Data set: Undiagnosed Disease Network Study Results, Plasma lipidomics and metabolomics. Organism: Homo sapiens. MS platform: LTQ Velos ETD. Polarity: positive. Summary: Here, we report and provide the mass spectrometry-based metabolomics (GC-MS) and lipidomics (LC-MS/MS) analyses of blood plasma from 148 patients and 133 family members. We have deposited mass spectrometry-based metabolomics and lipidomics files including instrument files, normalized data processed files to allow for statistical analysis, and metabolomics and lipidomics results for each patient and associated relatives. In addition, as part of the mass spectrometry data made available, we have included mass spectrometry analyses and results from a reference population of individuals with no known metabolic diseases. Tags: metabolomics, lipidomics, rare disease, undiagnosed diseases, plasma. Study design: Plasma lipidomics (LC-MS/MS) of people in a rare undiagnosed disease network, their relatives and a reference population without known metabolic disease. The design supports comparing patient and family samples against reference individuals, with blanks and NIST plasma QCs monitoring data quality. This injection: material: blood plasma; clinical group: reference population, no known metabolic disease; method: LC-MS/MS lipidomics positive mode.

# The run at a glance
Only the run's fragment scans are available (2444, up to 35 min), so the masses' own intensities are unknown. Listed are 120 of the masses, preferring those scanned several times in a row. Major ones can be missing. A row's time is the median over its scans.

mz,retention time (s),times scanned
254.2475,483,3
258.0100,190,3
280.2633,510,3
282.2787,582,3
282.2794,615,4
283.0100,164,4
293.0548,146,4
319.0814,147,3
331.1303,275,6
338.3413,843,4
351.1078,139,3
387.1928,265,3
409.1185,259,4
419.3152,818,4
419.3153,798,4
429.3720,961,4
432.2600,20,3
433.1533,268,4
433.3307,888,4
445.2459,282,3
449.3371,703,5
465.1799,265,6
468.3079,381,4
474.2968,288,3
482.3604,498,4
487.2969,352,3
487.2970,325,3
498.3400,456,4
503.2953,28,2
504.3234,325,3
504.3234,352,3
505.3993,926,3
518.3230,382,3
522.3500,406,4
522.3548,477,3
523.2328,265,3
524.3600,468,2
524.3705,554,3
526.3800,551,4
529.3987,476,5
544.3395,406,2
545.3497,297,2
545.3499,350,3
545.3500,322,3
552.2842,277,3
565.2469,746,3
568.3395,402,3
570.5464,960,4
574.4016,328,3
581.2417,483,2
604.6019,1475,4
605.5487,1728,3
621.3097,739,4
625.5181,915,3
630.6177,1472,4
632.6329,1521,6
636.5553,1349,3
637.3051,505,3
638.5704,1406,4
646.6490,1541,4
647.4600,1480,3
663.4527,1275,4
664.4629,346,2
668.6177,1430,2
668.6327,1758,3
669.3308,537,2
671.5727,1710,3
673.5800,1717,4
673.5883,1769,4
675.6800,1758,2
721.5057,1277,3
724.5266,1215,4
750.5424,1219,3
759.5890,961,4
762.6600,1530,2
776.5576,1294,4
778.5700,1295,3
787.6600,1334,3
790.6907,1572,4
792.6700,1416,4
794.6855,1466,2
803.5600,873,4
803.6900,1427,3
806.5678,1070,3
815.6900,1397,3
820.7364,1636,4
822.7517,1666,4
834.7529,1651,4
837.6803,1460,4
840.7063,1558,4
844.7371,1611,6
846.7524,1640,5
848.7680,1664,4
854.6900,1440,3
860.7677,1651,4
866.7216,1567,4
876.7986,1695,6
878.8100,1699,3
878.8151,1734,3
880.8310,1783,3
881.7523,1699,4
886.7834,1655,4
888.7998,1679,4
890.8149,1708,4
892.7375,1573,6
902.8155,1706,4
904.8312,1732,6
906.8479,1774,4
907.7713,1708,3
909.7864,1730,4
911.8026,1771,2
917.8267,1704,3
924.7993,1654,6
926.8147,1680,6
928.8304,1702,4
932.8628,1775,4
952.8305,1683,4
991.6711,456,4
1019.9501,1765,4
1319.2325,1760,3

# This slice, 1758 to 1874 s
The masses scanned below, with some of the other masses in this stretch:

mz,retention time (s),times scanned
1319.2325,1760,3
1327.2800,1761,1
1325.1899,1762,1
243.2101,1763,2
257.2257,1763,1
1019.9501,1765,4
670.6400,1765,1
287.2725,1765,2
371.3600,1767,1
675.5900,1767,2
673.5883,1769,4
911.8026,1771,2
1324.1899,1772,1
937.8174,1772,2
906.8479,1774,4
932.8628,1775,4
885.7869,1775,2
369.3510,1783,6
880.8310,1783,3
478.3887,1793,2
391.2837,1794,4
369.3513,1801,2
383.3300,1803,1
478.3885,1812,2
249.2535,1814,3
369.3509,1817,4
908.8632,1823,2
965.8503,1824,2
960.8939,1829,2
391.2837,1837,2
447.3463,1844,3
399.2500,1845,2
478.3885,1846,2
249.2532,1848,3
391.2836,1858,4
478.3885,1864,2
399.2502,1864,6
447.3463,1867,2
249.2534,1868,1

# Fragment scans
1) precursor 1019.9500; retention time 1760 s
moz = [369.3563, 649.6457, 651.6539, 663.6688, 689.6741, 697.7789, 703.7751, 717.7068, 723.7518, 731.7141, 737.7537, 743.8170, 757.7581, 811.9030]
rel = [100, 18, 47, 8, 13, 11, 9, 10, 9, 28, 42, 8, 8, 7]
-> Tentative composition C72H123O2+. A better scan would help confirm this. Some main peaks are unassigned, so the spectrum may be mixed.

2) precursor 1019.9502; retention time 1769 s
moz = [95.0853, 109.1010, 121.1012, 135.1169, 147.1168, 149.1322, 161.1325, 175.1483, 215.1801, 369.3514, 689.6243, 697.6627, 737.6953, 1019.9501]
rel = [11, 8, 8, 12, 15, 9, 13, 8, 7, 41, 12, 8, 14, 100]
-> Ion C72H123O2+, likely [M+H]+ of C72H122O2; structure open. A better scan would help confirm this. Estimated probability 0.71.
Structure candidates for C72H122O2 [M+H]+, most likely first: CC(C)CCCC(C)C1CCC2C3CC=C4CC(CCCCCCCCC=CCCCCCCCC(=O)OC5CCC6(C)C(=CCC7C6CCC6(C)C(C(C)CCCC(C)C)CCC76)C5)CCC4(C)C3CCC12C, p=25%; other, p=75%
Fragment ions: 95.0853: C7H11+; 109.1010: C8H13+; 121.1012: C9H13+; 135.1169: C10H15+; 147.1168: C11H15+; 149.1322: C11H17+; 161.1325: C12H17+; 175.1483: C13H19+; 215.1801: C16H23+; 369.3514: C27H45+; 689.6243: C48H81O2+; 697.6627: C51H85+; 737.6953: C54H89+; 1019.9501: C72H123O2+ (precursor)

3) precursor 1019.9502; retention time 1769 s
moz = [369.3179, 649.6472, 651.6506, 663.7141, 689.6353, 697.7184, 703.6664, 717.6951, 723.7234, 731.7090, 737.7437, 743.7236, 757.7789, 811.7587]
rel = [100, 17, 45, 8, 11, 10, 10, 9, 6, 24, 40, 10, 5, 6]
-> Tentative composition C72H123O2+. A better scan would help confirm this.

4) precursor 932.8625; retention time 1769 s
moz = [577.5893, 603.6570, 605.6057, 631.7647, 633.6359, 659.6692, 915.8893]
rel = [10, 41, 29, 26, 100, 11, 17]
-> The ion is C59H114NO6+. A better scan would help confirm this.

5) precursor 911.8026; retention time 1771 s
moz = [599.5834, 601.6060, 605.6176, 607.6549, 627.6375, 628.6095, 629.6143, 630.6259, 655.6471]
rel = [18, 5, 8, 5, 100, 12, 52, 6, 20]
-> Tentative composition C59H107O6+. A better scan would help confirm this.

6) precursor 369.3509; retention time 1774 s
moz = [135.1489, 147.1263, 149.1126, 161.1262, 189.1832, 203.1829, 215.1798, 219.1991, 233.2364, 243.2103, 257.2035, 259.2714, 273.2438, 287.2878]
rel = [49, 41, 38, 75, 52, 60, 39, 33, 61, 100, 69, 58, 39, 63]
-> Tentative composition C27H45+. Some main peaks are unassigned, so the spectrum may be mixed.

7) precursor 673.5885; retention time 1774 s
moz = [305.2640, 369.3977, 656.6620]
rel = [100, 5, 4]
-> The ion is C45H78NaO2+. A better scan would help confirm this. Some main peaks are unassigned, so the spectrum may be mixed.

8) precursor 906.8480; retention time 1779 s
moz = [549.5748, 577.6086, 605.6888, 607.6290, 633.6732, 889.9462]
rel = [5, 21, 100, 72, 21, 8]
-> Tentative composition C57H112NO6+. A better scan would help confirm this.

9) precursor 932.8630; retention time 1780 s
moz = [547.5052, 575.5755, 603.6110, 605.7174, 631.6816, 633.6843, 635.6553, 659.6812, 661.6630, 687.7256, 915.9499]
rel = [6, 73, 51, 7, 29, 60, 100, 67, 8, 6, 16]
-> Tentative composition C59H114NO6+.

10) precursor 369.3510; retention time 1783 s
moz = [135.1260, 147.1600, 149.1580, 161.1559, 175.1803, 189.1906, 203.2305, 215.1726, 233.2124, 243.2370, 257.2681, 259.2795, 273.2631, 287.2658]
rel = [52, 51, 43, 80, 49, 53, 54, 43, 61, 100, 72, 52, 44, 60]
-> Tentative composition C27H45+. A better scan would help confirm this. Some main peaks are unassigned, so the spectrum may be mixed.

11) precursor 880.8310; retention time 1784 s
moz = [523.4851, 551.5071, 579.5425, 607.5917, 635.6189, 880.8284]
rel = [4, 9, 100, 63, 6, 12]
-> Tentative composition C55H110NO6+. A better scan would help confirm this.

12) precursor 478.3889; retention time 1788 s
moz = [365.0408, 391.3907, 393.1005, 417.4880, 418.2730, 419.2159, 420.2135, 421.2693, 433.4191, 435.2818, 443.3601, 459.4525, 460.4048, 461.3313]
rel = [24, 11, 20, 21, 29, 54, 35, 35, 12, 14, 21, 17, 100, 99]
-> Tentative composition C29H52NO4+. A better scan would help confirm this.

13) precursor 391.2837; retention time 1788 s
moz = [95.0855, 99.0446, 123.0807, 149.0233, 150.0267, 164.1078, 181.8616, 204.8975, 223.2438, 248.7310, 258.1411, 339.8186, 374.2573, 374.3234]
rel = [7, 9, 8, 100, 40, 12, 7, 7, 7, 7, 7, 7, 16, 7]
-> Ion C24H39O4+, likely [M+H]+ of C24H38O4; structure open. Estimated probability 0.80. Likely class: Benzene and substituted derivatives.
Fragment ions: 95.0855: C7H11+; 99.0446: C5H7O2+; 123.0807: C8H11O+; 149.0233: C8H5O3+

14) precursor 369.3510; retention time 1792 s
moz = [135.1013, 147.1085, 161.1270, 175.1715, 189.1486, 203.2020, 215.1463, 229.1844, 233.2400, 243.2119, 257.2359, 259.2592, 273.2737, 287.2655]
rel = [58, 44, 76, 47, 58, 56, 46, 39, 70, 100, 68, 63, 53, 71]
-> Tentative composition C27H45+. A better scan would help confirm this. Some main peaks are unassigned, so the spectrum may be mixed.

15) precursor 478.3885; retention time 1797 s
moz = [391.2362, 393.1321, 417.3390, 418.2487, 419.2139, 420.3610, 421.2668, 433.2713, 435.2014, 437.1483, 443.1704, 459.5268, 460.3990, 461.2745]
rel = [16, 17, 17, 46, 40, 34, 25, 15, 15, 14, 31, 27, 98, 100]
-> Tentative composition C29H52NO4+.

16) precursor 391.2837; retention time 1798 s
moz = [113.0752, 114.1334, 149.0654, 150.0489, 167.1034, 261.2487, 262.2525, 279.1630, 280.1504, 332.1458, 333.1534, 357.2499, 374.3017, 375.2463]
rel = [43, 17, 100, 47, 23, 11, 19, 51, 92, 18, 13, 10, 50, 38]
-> Tentative composition C24H39O4+. A better scan would help confirm this. Some main peaks are unassigned, so the spectrum may be mixed.

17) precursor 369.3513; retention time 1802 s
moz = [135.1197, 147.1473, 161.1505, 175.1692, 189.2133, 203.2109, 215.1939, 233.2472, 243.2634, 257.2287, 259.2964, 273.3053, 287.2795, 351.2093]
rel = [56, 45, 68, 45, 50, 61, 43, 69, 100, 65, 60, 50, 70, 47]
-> Tentative composition C27H45+. A better scan would help confirm this. Some main peaks are unassigned, so the spectrum may be mixed.

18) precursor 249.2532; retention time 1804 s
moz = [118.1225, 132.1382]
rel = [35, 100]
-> Fragments with one fitting formula: 132.1382 C7H18NO+, 118.1225 C6H16NO+. No confident formula. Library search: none.

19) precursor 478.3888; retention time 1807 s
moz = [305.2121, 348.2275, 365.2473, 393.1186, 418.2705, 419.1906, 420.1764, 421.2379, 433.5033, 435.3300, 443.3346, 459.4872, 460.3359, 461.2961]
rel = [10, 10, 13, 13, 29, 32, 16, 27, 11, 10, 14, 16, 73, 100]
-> Tentative composition C29H52NO4+. A better scan would help confirm this.

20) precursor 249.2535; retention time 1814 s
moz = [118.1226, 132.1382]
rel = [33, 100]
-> Fragments with one fitting formula: 132.1382 C7H18NO+, 118.1226 C6H16NO+. No confident formula. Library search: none.

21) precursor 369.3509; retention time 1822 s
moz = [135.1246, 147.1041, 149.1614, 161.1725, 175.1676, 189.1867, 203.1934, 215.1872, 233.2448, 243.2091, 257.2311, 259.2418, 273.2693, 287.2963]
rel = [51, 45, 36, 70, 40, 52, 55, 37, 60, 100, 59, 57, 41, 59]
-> Tentative composition C27H45+. A better scan would help confirm this. Some main peaks are unassigned, so the spectrum may be mixed.

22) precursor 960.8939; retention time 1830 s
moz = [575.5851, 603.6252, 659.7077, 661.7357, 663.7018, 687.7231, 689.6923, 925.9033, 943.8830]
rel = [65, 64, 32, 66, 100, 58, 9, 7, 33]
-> Tentative composition C61H118NO6+. A better scan would help confirm this.

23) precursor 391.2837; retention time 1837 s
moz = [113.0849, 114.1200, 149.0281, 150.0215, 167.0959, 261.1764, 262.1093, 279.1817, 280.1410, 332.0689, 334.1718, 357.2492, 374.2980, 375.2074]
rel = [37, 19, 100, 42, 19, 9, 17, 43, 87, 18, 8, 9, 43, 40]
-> Tentative composition C24H39O4+. Some main peaks are unassigned, so the spectrum may be mixed.

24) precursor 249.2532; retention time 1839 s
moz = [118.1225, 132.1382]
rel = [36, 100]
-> Fragments with one fitting formula: 132.1382 C7H18NO+, 118.1225 C6H16NO+. No confident formula. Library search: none.

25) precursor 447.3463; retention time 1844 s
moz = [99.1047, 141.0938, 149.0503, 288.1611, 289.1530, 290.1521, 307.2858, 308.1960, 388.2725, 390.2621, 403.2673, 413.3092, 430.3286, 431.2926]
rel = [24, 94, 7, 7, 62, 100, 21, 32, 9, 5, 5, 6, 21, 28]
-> Tentative composition C28H47O4+. Some main peaks are unassigned, so the spectrum may be mixed.

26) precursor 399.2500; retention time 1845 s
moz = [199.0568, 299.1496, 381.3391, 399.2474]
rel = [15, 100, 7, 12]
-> The ion is C18H40O7P+. A better scan would help confirm this. Some main peaks are unassigned, so the spectrum may be mixed.

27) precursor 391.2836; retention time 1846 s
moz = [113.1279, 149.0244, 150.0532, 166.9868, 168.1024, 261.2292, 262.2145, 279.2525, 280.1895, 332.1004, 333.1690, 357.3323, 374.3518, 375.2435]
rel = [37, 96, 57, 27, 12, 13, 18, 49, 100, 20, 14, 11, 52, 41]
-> Tentative composition C24H39O4+. Some main peaks are unassigned, so the spectrum may be mixed.

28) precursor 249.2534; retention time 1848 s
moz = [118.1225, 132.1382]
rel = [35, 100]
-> Fragments with one fitting formula: 132.1382 C7H18NO+, 118.1225 C6H16NO+. No confident formula. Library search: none.

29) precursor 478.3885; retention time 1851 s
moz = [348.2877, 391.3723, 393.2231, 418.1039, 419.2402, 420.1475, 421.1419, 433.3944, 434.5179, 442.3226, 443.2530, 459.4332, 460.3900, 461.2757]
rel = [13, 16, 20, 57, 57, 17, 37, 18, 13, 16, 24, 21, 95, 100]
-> Tentative composition C29H52NO4+.

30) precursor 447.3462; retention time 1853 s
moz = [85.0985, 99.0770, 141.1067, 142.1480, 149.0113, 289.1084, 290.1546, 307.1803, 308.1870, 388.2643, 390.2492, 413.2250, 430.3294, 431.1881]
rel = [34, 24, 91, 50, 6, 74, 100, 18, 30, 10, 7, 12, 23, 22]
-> Tentative composition C28H47O4+. Some main peaks are unassigned, so the spectrum may be mixed.

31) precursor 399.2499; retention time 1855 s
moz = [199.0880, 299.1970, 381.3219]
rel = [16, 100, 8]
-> Likely Tri(butoxyethyl)phosphate, CCCCOCCOP(=O)(OCCOCCCC)OCCOCCCC (C18H39O7P, [M+H]+). Estimated probability 0.85. Likely class: Organic phosphoric acids and derivatives. A better scan would help confirm this.
Structure candidates for C18H39O7P [M+H]+, most likely first: Tri(butoxyethyl)phosphate, CCCCOCCOP(=O)(OCCOCCCC)OCCOCCCC, p=85%; other, p=15%
Fragment ions: 299.1970: C13H32O5P+

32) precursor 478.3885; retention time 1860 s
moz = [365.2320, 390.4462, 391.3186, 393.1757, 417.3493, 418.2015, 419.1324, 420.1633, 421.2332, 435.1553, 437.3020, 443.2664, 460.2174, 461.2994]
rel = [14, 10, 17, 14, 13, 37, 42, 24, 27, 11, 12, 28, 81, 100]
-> Tentative composition C29H52NO4+.

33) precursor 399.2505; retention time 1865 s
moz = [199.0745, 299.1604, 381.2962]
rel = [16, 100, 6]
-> Likely Tri(butoxyethyl)phosphate, CCCCOCCOP(=O)(OCCOCCCC)OCCOCCCC (C18H39O7P, [M+H]+). Estimated probability 0.85. Likely class: Organic phosphoric acids and derivatives. A better scan would help confirm this.
Structure candidates for C18H39O7P [M+H]+, most likely first: Tri(butoxyethyl)phosphate, CCCCOCCOP(=O)(OCCOCCCC)OCCOCCCC, p=85%; other, p=15%
Fragment ions: 299.1604: C12H28O6P+ (*OP(=O)(OCCOCCCC)OCCOCCCC)

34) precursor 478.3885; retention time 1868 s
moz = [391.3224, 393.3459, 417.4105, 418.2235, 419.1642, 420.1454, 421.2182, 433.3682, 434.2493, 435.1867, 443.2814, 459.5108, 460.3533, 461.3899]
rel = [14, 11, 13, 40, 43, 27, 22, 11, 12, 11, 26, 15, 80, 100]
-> Tentative composition C29H52NO4+.

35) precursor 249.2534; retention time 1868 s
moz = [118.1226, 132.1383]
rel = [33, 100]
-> Fragments with one fitting formula: 132.1383 C7H18NO+, 118.1226 C6H16NO+. No confident formula. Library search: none.

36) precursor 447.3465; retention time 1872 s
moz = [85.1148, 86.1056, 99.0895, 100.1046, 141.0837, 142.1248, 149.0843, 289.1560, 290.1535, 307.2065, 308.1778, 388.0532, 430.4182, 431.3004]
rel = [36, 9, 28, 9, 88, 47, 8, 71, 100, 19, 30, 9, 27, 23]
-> Tentative composition C28H47O4+. A better scan would help confirm this. Some main peaks are unassigned, so the spectrum may be mixed.

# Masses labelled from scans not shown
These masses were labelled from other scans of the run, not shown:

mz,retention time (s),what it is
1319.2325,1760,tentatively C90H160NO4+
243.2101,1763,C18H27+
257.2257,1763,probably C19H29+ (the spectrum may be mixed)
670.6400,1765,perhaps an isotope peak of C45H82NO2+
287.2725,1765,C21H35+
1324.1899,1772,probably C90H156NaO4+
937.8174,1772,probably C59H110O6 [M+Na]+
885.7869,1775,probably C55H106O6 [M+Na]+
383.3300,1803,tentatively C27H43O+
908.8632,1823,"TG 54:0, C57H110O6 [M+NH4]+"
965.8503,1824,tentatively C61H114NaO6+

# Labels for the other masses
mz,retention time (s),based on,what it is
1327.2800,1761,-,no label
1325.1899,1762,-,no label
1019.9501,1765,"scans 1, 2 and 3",probably C72H122O2 [M+H]+
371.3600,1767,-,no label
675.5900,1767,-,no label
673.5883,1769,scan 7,probably C45H78NaO2+ (the spectrum may be mixed)
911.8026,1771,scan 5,tentatively C59H107O6+
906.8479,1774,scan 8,tentatively C57H112NO6+
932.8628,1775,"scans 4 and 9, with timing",probably [M+NH4]+ of the molecule that gives 937.8174 (C59H110O6)
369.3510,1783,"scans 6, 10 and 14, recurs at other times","tentatively C27H45+ (the spectrum may be mixed) (perhaps background, or a peak's tail)"
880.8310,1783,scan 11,tentatively C55H110NO6+
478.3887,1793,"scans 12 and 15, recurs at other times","tentatively C29H52NO4+ (perhaps background, or a peak's tail)"
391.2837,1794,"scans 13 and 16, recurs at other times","probably C24H38O4 [M+H]+ (perhaps background, or a peak's tail)"
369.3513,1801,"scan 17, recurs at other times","tentatively C27H45+ (the spectrum may be mixed) (perhaps background, or a peak's tail)"
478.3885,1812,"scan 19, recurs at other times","tentatively C29H52NO4+ (perhaps background, or a peak's tail)"
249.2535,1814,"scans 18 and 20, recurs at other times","no label (perhaps background, or a peak's tail)"
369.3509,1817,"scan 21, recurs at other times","tentatively C27H45+ (the spectrum may be mixed) (perhaps background, or a peak's tail)"
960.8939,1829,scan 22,tentatively C61H118NO6+
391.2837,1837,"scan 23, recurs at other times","tentatively C24H39O4+ (the spectrum may be mixed) (perhaps background, or a peak's tail)"
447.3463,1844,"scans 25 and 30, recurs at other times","tentatively C28H47O4+ (the spectrum may be mixed) (perhaps background, or a peak's tail)"
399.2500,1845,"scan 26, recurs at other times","probably C18H40O7P+ (the spectrum may be mixed) (perhaps background, or a peak's tail)"
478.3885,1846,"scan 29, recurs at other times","tentatively C29H52NO4+ (perhaps background, or a peak's tail)"
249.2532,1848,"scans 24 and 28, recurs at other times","no label (perhaps background, or a peak's tail)"
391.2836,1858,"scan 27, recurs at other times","tentatively C24H39O4+ (the spectrum may be mixed) (perhaps background, or a peak's tail)"
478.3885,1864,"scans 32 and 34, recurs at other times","tentatively C29H52NO4+ (perhaps background, or a peak's tail)"
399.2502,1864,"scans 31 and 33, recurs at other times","likely Tri(butoxyethyl)phosphate, C18H39O7P [M+H]+, usually a lab contaminant (perhaps background, or a peak's tail)"
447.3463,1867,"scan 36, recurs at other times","tentatively C28H47O4+ (the spectrum may be mixed) (perhaps background, or a peak's tail)"
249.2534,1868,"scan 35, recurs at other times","no label (perhaps background, or a peak's tail)"

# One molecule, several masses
- At 1772 s, 2 masses probably come from one molecule, C59H110O6: 937.8174 [M+Na]+ and 932.8628 [M+NH4]+.